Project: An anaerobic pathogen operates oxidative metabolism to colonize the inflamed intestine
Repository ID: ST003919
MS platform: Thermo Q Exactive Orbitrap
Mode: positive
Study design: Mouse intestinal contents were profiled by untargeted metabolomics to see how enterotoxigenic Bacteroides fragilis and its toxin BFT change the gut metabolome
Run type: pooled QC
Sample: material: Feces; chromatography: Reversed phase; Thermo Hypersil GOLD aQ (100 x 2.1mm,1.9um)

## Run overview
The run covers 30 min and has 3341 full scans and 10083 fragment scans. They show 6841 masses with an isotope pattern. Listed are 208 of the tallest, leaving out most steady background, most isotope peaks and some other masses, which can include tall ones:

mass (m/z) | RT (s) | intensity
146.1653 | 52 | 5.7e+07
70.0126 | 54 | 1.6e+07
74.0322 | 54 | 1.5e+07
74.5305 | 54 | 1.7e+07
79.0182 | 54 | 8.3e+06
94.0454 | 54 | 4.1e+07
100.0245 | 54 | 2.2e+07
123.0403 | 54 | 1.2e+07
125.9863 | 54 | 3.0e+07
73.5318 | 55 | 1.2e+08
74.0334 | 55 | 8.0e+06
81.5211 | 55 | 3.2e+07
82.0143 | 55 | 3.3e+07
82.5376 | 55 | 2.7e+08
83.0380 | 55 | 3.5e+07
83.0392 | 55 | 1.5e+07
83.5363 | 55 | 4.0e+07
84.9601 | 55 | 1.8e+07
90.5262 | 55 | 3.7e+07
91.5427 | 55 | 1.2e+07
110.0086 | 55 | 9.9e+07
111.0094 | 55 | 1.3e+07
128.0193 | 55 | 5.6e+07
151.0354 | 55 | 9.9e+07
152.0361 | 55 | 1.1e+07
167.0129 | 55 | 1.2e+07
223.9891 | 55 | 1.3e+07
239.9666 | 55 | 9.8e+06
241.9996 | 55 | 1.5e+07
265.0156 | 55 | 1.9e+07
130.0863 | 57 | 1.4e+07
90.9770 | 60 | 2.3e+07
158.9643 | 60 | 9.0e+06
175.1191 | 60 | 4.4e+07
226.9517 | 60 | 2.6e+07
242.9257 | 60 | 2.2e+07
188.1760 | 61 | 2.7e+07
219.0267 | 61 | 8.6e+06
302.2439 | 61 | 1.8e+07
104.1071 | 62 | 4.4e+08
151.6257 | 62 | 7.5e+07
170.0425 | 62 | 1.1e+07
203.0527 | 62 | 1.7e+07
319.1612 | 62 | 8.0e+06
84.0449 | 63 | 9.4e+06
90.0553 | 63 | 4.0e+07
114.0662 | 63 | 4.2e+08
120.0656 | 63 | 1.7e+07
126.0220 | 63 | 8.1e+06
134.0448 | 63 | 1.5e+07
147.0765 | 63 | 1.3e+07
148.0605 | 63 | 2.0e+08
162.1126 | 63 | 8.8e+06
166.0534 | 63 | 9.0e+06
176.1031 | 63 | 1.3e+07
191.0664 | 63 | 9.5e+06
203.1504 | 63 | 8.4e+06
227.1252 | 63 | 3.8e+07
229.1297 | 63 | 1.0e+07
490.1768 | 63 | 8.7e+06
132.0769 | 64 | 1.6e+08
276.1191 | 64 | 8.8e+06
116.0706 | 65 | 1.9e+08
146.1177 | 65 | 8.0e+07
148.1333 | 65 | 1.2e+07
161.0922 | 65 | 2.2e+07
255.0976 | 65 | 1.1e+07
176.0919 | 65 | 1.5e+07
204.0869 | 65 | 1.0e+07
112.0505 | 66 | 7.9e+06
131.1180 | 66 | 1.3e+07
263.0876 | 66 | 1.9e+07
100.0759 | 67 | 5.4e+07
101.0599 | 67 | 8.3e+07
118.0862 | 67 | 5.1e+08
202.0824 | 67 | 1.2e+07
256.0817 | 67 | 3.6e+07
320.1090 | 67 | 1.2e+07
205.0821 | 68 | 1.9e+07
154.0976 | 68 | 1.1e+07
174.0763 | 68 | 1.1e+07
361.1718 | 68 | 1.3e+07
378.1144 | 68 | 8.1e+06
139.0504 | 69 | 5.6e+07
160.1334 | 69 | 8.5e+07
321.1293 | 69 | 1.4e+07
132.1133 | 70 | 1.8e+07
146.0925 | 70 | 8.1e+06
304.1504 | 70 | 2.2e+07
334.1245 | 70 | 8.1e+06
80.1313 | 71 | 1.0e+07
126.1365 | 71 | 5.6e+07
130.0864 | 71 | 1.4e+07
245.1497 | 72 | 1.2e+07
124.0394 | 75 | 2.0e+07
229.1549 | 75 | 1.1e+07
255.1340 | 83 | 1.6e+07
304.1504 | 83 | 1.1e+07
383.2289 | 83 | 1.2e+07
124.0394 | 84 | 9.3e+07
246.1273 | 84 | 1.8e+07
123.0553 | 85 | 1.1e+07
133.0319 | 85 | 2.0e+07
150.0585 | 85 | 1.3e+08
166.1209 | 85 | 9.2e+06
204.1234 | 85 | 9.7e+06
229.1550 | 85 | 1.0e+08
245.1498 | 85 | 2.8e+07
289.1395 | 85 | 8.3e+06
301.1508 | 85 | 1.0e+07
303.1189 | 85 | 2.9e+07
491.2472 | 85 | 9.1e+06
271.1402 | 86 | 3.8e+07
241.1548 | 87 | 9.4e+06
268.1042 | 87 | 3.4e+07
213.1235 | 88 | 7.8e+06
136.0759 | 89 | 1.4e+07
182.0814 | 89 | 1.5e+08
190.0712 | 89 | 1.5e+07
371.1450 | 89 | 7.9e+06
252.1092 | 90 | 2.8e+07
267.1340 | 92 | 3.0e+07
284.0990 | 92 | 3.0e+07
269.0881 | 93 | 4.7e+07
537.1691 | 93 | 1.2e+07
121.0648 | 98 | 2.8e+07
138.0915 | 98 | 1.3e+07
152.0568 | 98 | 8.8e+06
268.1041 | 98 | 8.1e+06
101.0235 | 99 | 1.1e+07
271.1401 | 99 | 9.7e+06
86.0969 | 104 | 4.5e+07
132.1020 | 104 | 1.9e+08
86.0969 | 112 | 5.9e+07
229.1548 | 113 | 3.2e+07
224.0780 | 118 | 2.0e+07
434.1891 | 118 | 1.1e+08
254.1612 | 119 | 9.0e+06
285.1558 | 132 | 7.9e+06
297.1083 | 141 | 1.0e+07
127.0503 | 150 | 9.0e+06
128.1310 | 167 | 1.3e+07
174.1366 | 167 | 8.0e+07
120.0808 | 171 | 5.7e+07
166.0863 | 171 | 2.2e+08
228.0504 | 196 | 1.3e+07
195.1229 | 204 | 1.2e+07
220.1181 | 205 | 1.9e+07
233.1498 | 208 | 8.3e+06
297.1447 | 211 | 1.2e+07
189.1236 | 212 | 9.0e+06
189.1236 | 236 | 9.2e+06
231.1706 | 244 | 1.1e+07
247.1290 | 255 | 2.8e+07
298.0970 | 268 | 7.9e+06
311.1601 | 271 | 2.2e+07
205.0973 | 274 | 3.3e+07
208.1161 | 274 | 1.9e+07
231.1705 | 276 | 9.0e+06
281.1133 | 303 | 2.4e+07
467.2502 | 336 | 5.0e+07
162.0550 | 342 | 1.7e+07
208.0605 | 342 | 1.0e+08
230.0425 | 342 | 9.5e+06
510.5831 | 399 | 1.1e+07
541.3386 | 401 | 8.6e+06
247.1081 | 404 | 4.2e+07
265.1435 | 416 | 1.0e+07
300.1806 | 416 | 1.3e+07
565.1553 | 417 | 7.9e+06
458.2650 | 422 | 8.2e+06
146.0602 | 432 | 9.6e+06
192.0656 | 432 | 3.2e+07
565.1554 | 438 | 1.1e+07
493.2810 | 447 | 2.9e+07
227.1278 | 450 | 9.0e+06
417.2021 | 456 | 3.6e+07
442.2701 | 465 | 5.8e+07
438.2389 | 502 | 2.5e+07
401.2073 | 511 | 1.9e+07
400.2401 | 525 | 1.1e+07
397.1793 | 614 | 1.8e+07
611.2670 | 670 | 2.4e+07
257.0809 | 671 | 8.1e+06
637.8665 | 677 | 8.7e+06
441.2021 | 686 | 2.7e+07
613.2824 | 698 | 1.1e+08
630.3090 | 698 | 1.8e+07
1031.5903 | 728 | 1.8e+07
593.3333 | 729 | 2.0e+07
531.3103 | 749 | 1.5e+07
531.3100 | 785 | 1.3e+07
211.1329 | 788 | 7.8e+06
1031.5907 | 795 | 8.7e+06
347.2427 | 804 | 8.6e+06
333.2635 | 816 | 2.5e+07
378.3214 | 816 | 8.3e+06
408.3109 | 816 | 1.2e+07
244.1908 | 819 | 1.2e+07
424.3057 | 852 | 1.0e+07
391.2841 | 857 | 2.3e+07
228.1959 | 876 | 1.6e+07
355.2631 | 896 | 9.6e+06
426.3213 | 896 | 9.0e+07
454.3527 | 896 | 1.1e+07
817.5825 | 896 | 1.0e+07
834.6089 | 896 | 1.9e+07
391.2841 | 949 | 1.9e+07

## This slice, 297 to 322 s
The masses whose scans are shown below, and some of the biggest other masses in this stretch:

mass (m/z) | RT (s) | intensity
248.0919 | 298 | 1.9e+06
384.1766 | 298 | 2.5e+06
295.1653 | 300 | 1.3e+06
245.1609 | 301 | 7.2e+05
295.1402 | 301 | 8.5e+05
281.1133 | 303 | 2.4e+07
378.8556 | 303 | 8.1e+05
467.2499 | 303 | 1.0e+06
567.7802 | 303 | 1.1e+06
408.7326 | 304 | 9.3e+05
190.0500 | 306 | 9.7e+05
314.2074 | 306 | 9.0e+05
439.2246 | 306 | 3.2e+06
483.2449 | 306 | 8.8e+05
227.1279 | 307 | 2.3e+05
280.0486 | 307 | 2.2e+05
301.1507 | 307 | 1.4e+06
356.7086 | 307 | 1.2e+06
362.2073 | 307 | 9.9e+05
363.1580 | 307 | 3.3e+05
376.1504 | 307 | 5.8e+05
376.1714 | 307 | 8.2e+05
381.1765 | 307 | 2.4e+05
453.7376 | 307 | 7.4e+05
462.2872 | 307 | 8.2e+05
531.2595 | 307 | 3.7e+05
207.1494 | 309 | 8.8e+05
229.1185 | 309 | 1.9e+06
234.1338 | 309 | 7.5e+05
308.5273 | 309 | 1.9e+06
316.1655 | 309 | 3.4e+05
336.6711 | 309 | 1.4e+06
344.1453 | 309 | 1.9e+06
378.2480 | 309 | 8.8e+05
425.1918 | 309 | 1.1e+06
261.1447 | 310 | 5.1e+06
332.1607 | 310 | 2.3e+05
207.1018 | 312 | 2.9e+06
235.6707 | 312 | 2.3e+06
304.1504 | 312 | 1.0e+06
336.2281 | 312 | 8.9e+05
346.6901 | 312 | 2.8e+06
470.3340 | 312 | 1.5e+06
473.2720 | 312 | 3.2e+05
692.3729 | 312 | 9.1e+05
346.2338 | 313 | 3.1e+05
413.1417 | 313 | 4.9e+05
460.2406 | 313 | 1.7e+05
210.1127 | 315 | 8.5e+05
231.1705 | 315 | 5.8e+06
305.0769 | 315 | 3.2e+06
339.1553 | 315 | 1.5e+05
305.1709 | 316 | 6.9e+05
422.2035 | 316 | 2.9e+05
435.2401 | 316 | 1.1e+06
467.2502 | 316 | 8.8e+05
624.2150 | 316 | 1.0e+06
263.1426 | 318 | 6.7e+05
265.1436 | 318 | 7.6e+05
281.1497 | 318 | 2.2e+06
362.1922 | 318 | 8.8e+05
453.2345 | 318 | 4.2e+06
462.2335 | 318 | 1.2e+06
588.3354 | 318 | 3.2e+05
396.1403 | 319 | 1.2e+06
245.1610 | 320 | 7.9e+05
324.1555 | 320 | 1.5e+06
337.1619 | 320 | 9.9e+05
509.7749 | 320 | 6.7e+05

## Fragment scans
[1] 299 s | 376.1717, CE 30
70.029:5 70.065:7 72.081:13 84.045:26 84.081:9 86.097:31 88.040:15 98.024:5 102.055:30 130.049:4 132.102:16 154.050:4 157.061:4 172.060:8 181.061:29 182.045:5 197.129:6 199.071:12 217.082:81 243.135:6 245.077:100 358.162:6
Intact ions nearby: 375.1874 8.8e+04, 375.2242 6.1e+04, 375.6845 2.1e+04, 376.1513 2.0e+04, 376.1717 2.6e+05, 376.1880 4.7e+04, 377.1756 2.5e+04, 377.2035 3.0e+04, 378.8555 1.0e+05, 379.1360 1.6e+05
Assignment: Fragments: 245.077 C9H13N2O6+, 217.082 C8H13N2O5+. Ion C15H26N3O8+, likely [M+H]+ of C15H25N3O8; structure open. (p = 0.98). Class: Polypeptides.
Structure candidates for C15H25N3O8 [M+H]+, most likely first:
  Asp-Glu-Leu, CC(C)CC(NC(=O)C(CCC(=O)O)NC(=O)C(N)CC(=O)O)C(=O)O 10%
  Asp-Glu-Ile, CCC(C)C(NC(=O)C(CCC(=O)O)NC(=O)C(N)CC(=O)O)C(=O)O 7%
  Glu-Asp-Ile, CCC(C)C(NC(=O)C(CC(=O)O)NC(=O)C(N)CCC(=O)O)C(=O)O 4%
  something else 79%

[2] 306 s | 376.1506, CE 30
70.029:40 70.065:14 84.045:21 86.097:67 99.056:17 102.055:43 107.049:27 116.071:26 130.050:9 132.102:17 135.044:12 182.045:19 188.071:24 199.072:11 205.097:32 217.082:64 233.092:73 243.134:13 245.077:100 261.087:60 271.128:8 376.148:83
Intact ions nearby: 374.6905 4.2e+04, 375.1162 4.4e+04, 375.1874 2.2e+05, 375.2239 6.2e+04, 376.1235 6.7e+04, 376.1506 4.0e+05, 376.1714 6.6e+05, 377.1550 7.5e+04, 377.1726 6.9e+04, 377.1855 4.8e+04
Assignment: Fragments with one fitting formula: 116.071 C5H10NO2+, 107.049 C7H7O+, 102.055 C4H8NO2+, 86.097 C5H12N+, 70.029 C3H4NO+. Possible markers: 86.097 (leucine or isoleucine immonium). Ranked ion formulas (unconfirmed): C18H22N3O6+, score 0.89. Top candidate: [M+H]+ of C18H21N3O6. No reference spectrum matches. The spectrum may be mixed.

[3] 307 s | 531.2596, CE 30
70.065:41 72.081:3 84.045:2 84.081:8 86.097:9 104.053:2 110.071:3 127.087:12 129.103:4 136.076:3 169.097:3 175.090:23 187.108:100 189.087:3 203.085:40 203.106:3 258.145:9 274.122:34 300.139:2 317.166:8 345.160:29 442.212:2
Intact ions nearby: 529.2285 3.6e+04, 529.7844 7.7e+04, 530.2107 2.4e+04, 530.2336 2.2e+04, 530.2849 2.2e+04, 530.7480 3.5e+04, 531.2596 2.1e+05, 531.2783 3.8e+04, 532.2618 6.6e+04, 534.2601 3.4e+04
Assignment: Fragments with one fitting formula: 127.087 C6H11N2O+, 86.097 C5H12N+, 84.081 C5H10N+, 70.065 C4H8N+. Possible markers: 70.065 (proline immonium). Ranked ion formulas (unconfirmed): C22H39N6O7S+, score 0.08. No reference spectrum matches.

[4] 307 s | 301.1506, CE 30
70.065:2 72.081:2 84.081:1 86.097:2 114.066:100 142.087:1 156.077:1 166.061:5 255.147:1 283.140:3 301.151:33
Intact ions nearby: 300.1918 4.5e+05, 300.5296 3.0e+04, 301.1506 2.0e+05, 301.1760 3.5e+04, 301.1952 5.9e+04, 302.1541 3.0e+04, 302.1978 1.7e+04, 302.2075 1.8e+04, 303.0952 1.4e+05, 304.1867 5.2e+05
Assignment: Ion C12H21N4O5+, likely [M+H]+ of C12H20N4O5; structure open. (p = 0.84)

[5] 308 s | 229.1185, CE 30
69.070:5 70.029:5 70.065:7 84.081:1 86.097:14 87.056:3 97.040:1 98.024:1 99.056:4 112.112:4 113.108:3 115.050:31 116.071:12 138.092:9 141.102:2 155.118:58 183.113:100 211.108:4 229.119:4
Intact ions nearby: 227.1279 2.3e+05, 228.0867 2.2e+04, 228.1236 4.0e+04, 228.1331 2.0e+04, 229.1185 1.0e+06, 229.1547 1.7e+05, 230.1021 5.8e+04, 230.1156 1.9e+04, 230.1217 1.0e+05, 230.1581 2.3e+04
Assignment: Peaks explained: 183.113 C9H15N2O2+, 155.118 C8H15N2O+, 115.050 C4H7N2O2+. Ion C10H17N2O4+, likely [M+H]+ of C10H16N2O4; structure open. (p = 0.81) Class: Carboxylic acids and derivatives.

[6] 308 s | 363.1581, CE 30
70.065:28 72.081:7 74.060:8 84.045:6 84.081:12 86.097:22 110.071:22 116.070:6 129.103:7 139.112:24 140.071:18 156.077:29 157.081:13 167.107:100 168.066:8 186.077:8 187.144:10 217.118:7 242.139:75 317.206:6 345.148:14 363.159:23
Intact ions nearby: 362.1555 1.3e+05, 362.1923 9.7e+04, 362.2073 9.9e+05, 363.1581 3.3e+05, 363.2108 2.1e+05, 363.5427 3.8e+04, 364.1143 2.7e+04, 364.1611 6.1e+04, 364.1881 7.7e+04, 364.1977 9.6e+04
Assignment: Mass differences fit H2O to 345.148. Fragments with one fitting formula: 167.107 C10H15O2+, 156.077 C6H10N3O2+, 139.112 C9H15O+, 110.071 C5H8N3+, 70.065 C4H8N+. Possible markers: 110.071 (histidine immonium), 70.065 (proline immonium). Ranked ion formulas (unconfirmed): C15H27N2O6S+, score 0.24. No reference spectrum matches.

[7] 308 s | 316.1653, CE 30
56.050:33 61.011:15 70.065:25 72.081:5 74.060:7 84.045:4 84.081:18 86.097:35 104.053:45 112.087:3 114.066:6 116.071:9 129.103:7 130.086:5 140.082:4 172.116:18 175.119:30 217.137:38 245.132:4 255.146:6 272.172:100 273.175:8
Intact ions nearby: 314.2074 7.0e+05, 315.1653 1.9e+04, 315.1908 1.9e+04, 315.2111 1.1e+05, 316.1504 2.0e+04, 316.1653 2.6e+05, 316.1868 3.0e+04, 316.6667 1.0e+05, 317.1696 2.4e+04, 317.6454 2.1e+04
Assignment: Fragments with one fitting formula: 116.071 C5H10NO2+, 86.097 C5H12N+, 84.081 C5H10N+, 70.065 C4H8N+, 56.050 C3H6N+. Possible markers: 86.097 (leucine or isoleucine immonium), 84.081 (lysine or pipecolate immonium), 70.065 (proline immonium). No confident formula. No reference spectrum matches.

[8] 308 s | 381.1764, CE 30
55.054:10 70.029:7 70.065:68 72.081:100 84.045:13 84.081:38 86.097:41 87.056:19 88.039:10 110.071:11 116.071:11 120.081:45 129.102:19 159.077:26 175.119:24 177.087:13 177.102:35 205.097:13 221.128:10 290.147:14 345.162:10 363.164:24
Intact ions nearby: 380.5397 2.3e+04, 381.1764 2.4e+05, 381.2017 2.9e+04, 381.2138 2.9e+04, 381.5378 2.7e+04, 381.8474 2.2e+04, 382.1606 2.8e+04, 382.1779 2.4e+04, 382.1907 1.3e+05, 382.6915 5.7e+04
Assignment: Fragments with one fitting formula: 120.081 C8H10N+, 86.097 C5H12N+, 84.081 C5H10N+, 72.081 C4H10N+, 70.065 C4H8N+. Possible markers: 120.081 (phenylalanine immonium), 86.097 (leucine or isoleucine immonium), 84.081 (lysine or pipecolate immonium). Ranked ion formulas (unconfirmed): C17H25N4O6+, score 0.31. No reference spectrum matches.

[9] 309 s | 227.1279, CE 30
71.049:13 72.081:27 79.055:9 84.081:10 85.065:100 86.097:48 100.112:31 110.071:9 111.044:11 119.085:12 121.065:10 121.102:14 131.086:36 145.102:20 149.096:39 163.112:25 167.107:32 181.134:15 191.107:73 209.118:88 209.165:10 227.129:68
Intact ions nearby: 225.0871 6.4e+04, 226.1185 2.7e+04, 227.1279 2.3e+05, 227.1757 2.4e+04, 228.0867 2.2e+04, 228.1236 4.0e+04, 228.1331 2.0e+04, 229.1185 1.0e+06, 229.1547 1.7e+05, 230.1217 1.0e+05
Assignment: Mass differences fit H2O to 209.118, 2 H2O to 191.107, C2H4O2 to 167.107, CH2O2 + H2O to 163.112. Fragments with one fitting formula: 163.112 C11H15O+, 149.096 C10H13O+, 86.097 C5H12N+, 85.065 C5H9O+, 72.081 C4H10N+. Possible markers: 86.097 (leucine or isoleucine immonium). No confident formula. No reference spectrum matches.

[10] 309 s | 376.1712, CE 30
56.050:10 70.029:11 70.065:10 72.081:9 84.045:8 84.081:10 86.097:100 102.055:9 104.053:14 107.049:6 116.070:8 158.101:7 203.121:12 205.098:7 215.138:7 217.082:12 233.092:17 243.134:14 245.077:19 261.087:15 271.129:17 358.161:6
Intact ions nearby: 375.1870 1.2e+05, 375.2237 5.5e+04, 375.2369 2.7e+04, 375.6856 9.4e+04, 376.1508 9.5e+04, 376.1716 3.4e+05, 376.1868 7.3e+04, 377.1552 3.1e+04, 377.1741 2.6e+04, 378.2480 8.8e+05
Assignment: Assigned ions: 271.129 C12H19N2O5+, 261.087 C13H13N2O4+, 245.077 C9H13N2O6+, 243.134 C11H19N2O4+, 233.092 C12H13N2O3+, 86.097 C5H12N+. Ion C15H26N3O8+, likely [M+H]+ of C15H25N3O8; structure open. (p = 1.00)

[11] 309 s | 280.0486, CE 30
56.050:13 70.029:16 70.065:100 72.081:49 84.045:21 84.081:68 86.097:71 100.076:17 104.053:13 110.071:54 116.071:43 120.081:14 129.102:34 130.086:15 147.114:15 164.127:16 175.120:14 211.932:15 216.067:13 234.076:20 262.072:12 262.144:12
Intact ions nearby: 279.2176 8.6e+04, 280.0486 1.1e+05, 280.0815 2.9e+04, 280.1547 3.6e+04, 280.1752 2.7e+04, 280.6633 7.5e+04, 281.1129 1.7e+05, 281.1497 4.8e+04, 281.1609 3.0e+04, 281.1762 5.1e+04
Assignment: Fragments with one fitting formula: 86.097 C5H12N+, 84.081 C5H10N+, 72.081 C4H10N+, 70.065 C4H8N+. Possible markers: 86.097 (leucine or isoleucine immonium), 84.081 (lysine or pipecolate immonium), 70.065 (proline immonium). Ranked ion formulas (unconfirmed): C9H14NO7S+, score 0.54. Top candidate: [M+H]+ of C9H13NO7S. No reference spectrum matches. The spectrum may be mixed.

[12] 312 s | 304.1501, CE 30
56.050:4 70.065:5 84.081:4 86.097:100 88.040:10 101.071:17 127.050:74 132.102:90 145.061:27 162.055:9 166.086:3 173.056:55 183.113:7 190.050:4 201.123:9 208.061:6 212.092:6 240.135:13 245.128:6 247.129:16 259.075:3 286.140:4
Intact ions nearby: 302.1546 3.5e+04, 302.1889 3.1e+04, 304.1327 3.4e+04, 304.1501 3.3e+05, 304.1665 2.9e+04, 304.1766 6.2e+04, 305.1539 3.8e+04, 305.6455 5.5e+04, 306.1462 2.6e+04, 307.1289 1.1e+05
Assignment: Assigned ions: 132.102 C6H14NO2+, 127.050 C5H7N2O2+, 86.097 C5H12N+. Ion C12H22N3O6+, likely [M+H]+ of C12H21N3O6; structure open. (p = 0.97).
Structure candidates for C12H21N3O6 [M+H]+, most likely first:
  Gly-Asp-Leu, CC(C)CC(NC(=O)C(CC(=O)O)NC(=O)CN)C(=O)O 11%
  Gly-Asp-Ile, CCC(C)C(NC(=O)C(CC(=O)O)NC(=O)CN)C(=O)O 11%
  something else 78%

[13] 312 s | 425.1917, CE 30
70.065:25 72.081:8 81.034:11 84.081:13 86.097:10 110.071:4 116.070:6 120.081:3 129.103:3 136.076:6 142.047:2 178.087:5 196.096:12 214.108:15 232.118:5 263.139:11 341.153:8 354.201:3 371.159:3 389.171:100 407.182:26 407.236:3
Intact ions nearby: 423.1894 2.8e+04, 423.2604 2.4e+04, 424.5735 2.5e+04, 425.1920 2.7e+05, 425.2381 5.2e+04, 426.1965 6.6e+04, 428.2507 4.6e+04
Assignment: Assigned product ions: 407.182 C20H27N2O7+, 389.171 C20H25N2O6+, 70.065 C4H8N+. Ion C20H29N2O8+, likely [M+H]+ of C20H28N2O8; structure open. (p = 0.98). Class: Carboxylic acids and derivatives.
Structure candidates for C20H28N2O8 [M+H]+, most likely first:
  O=C(O)C(Cc1ccccc1)NC(=O)C1CCCN1CC(=O)C(O)C(O)C(O)CO (in silico) 10%
  O=C(O)C(Cc1ccccc1)NC(=O)C1CCCN1CC1(O)OC(CO)C(O)C1O (in silico) 9%
  something else 81%

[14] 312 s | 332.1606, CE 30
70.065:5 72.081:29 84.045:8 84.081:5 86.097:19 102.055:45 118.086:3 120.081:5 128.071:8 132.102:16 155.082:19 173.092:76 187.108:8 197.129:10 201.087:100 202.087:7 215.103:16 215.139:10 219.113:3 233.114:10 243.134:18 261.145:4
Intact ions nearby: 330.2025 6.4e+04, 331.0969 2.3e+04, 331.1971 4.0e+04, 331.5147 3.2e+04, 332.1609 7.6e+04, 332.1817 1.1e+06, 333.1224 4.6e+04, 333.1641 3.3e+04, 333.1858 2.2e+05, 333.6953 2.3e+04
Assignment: Fragments with one fitting formula: 173.092 C7H13N2O3+, 155.082 C7H11N2O2+, 102.055 C4H8NO2+, 86.097 C5H12N+, 72.081 C4H10N+. Possible markers: 86.097 (leucine or isoleucine immonium). No confident formula. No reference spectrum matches. The spectrum may be mixed.

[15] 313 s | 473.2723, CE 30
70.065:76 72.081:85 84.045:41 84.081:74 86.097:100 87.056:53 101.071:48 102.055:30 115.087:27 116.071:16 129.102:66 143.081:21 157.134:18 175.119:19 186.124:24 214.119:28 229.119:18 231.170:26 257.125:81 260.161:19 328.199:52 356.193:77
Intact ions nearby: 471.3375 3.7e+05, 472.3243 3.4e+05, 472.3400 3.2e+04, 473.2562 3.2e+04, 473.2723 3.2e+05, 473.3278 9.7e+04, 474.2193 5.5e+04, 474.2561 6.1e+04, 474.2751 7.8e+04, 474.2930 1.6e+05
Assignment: Ranked ion formulas (unconfirmed): C20H37N6O7+, score 0.61. Top candidate: [M+H]+ of C20H36N6O7. If C20H37N6O7+: assigned ions: 356.193 C15H26N5O5+, 257.125 C10H17N4O4+, 86.097 C5H12N+, 84.081 C5H10N+, 72.081 C4H10N+, 70.065 C4H8N+. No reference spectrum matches.

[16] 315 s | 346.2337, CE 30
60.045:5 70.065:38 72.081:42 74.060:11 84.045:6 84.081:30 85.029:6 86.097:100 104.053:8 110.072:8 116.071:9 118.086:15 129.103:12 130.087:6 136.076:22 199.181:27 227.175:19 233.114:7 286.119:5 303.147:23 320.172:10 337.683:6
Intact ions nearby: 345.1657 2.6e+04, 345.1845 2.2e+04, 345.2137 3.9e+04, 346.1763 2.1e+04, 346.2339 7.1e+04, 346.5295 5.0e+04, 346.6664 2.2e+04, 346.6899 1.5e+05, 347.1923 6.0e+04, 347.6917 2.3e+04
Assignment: Assigned ions: 86.097 C5H12N+, 84.081 C5H10N+, 72.081 C4H10N+, 70.065 C4H8N+. Ion C16H32N3O5+, likely [M+H]+ of C16H31N3O5; structure open. (p = 0.97)

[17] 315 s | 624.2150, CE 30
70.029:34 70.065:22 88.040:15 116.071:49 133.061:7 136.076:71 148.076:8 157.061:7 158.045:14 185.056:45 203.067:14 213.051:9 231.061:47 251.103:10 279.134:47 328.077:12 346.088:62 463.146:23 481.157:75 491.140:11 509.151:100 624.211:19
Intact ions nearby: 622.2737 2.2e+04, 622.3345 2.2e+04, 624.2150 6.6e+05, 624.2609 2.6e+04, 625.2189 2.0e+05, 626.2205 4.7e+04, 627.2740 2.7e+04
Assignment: Ion C26H34N5O13+, likely [M+H]+ of C26H33N5O13; structure open. (p = 0.98)

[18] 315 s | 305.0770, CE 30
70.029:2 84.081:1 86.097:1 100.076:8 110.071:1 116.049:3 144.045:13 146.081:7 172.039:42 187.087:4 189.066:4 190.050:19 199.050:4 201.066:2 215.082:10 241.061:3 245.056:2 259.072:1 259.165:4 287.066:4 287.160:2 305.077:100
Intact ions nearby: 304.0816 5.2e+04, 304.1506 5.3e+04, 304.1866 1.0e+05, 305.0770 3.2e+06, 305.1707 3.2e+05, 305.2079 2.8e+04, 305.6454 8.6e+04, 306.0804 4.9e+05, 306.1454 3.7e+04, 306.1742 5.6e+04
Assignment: Fragment formulas: 190.050 C10H8NO3+, 172.039 C10H6NO2+, 144.045 C9H6NO+. Ion C14H13N2O6+, likely [M+H]+ of C14H12N2O6; structure open. (p = 0.97). Class: Carboxylic acids and derivatives.
Structure candidates for C14H12N2O6 [M+H]+, most likely first:
  2-(2-oxo-1,2-dihydroquinoline-4-carboxamido)succinic acid, O=C(O)CC(NC(=O)c1cc(O)nc2ccccc12)C(=O)O 30%
  something else 70%

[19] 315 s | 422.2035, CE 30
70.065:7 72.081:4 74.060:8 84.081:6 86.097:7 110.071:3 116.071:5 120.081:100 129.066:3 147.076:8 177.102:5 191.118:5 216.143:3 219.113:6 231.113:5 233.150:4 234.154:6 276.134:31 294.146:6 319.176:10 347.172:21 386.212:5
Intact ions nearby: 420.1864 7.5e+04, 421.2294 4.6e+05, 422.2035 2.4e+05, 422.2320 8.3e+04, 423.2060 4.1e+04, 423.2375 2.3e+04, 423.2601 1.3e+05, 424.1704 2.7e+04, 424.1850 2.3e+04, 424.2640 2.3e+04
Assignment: Assigned ions: 347.172 C17H23N4O4+, 319.176 C16H23N4O3+, 276.134 C14H18N3O3+, 147.076 C5H11N2O3+, 120.081 C8H10N+, 74.060 C3H8NO+. Ion C19H28N5O6+, likely [M+H]+ of C19H27N5O6; structure open. (p = 0.96) Class: Polypeptides.

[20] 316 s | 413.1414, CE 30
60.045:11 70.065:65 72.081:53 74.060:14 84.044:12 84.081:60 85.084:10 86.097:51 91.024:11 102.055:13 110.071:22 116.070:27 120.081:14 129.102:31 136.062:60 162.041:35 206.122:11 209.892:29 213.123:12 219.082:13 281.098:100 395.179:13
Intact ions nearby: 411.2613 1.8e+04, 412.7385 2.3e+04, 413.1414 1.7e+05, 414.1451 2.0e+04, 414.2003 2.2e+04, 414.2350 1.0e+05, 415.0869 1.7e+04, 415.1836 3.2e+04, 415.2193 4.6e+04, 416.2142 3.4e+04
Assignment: Mass differences fit C5H8O4 to 281.098. Assigned product ions: 281.098 C9H17N2O8+, 136.062 C5H6N5+, 84.081 C5H10N+, 70.065 C4H8N+. Tentatively N6-Threonylcarbamoyladenosine, CC(O)C(NC(=O)Nc1ncnc2c1ncn2C1OC(CO)C(O)C1O)C(=O)O (C15H20N6O8, [M+H]+). (p = 0.66).
Structure candidates for C15H20N6O8 [M+H]+, most likely first:
  N6-Threonylcarbamoyladenosine, CC(O)C(NC(=O)Nc1ncnc2c1ncn2C1OC(CO)C(O)C1O)C(=O)O 66%
  something else 34%

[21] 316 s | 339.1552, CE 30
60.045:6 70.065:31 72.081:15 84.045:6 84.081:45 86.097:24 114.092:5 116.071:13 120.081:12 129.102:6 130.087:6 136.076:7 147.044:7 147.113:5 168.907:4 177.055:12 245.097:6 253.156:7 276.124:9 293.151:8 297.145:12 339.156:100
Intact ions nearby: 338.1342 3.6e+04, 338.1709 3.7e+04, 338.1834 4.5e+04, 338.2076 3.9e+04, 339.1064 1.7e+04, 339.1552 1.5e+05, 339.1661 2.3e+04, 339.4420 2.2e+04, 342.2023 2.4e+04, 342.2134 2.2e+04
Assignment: Ion formula probably C16H23N2O6+. (p = 0.89)

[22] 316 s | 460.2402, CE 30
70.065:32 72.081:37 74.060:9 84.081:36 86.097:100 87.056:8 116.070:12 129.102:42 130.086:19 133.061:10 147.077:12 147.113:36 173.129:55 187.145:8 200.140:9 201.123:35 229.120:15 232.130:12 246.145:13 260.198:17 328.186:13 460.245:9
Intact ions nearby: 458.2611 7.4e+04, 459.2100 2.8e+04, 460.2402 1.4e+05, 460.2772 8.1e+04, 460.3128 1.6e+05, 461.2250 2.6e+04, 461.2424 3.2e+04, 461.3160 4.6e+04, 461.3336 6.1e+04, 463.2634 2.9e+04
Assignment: Peaks explained: 173.129 C8H17N2O2+, 129.102 C6H13N2O+, 86.097 C5H12N+. Ion C19H34N5O8+, likely [M+H]+ of C19H33N5O8; structure open. (p = 0.86) The spectrum may be mixed.

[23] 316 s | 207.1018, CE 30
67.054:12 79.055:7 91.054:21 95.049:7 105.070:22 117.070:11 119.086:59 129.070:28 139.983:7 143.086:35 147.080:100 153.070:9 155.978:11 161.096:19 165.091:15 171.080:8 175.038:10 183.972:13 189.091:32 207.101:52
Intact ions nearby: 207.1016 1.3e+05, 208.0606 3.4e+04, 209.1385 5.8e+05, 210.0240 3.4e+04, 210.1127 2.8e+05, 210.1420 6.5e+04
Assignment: Assigned ions: 147.080 C10H11O+, 143.086 C11H11+, 119.086 C9H11+. The ion is C12H15O3+. (p = 1.00)

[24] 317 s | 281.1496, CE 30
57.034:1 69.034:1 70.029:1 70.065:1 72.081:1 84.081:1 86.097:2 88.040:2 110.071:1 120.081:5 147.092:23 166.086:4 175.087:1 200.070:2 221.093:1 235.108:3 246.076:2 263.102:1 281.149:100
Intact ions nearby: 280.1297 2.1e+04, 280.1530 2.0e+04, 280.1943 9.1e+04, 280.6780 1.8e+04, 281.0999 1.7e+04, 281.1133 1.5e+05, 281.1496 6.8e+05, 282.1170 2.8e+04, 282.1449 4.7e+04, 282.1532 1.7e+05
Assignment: Ion formula probably C14H21N2O4+. (p = 0.77)

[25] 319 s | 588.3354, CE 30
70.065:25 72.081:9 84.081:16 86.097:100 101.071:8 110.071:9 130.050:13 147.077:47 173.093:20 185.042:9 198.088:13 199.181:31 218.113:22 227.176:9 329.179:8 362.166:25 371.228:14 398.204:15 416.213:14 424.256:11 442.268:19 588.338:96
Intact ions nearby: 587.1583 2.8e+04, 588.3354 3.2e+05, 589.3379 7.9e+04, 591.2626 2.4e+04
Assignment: Assigned ions: 199.181 C11H23N2O+, 147.077 C5H11N2O3+, 86.097 C5H12N+. Ion C25H46N7O9+, likely [M+H]+ of C25H45N7O9; structure open. (p = 0.87) Class: Polypeptides.

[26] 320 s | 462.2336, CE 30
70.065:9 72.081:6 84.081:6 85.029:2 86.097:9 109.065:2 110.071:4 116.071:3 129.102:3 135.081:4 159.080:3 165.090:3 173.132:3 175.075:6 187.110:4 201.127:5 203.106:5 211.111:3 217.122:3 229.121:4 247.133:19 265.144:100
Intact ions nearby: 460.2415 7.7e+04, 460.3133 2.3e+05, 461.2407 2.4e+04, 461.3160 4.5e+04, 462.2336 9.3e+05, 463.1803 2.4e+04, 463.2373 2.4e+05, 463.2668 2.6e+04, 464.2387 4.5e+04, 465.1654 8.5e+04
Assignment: [M+NH4]+ of C21H32O10; a weak lead is dihydrophaseic acid 4-O-glucoside, CC(C=CC1(O)C2(C)COC1(C)CC(OC1OC(CO)C(O)C(O)C1O)C2)=CC(=O)O or something close to it. (p = 0.59) Class: Prenol lipids.

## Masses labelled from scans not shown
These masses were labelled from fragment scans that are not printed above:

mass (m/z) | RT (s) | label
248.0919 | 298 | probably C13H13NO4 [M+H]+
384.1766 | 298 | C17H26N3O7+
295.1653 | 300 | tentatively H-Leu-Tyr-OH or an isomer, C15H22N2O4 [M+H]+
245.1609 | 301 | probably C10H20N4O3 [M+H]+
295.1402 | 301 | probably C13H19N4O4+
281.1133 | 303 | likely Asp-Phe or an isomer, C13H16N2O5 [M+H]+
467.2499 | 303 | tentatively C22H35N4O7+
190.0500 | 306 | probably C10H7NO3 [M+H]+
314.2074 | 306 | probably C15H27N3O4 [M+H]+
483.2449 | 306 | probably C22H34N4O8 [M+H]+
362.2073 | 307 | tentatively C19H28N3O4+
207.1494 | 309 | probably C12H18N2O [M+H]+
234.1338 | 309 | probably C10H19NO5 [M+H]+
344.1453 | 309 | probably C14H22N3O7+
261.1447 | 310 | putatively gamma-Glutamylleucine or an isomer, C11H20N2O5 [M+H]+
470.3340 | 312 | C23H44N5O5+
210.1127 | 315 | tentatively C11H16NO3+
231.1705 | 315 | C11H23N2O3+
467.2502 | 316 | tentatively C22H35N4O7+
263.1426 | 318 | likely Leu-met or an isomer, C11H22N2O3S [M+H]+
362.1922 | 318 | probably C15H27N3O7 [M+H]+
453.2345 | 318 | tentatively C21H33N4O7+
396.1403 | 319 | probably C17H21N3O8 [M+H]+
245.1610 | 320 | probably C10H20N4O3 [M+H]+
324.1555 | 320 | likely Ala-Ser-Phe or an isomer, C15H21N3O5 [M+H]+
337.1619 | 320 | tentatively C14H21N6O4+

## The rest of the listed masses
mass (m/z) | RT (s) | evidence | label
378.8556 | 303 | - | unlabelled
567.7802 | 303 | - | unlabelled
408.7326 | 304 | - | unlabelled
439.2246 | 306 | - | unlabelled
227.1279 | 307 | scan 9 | unlabelled
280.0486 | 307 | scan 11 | unlabelled
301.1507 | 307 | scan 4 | probably C12H20N4O5 [M+H]+
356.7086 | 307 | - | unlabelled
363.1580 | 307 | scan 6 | unlabelled
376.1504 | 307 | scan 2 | unlabelled
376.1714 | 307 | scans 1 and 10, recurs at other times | probably C15H25N3O8 [M+H]+ (perhaps background, or a peak's tail)
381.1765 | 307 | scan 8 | unlabelled
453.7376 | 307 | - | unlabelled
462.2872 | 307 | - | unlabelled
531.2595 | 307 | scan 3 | unlabelled
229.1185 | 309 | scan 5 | probably C10H16N2O4 [M+H]+
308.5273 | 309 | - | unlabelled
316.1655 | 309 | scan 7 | unlabelled
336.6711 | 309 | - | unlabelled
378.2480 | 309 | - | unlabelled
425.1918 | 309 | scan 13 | probably C20H28N2O8 [M+H]+
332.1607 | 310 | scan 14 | unlabelled
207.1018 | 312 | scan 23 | C12H15O3+
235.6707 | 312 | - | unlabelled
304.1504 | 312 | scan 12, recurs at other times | probably C12H21N3O6 [M+H]+ (perhaps background, or a peak's tail)
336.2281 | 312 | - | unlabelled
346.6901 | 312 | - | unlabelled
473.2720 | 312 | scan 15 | unlabelled
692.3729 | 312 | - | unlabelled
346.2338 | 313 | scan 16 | probably C16H31N3O5 [M+H]+
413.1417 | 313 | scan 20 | tentatively N6-Threonylcarbamoyladenosine, C15H20N6O8 [M+H]+
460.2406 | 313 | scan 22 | probably C19H33N5O8 [M+H]+ (the spectrum may be mixed)
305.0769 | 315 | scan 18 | probably C14H12N2O6 [M+H]+
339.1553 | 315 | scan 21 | tentatively C16H23N2O6+
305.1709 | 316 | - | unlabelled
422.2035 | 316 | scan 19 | probably C19H27N5O6 [M+H]+
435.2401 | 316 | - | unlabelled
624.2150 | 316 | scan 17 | probably C26H33N5O13 [M+H]+
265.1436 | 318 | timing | probably an in-source fragment of the molecule that gives 462.2335 (tentatively dihydrophaseic acid 4-O-glucoside or an isomer)
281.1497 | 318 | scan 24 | tentatively C14H21N2O4+
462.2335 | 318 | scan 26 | tentatively dihydrophaseic acid 4-O-glucoside or an isomer, C21H32O10 [M+NH4]+
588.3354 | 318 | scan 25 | probably C25H45N7O9 [M+H]+
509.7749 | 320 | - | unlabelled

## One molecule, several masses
- At 318 s, 2 masses probably come from one molecule, tentatively dihydrophaseic acid 4-O-glucoside or an isomer (C21H32O10): 462.2335 [M+NH4]+ and 265.1436 fragment.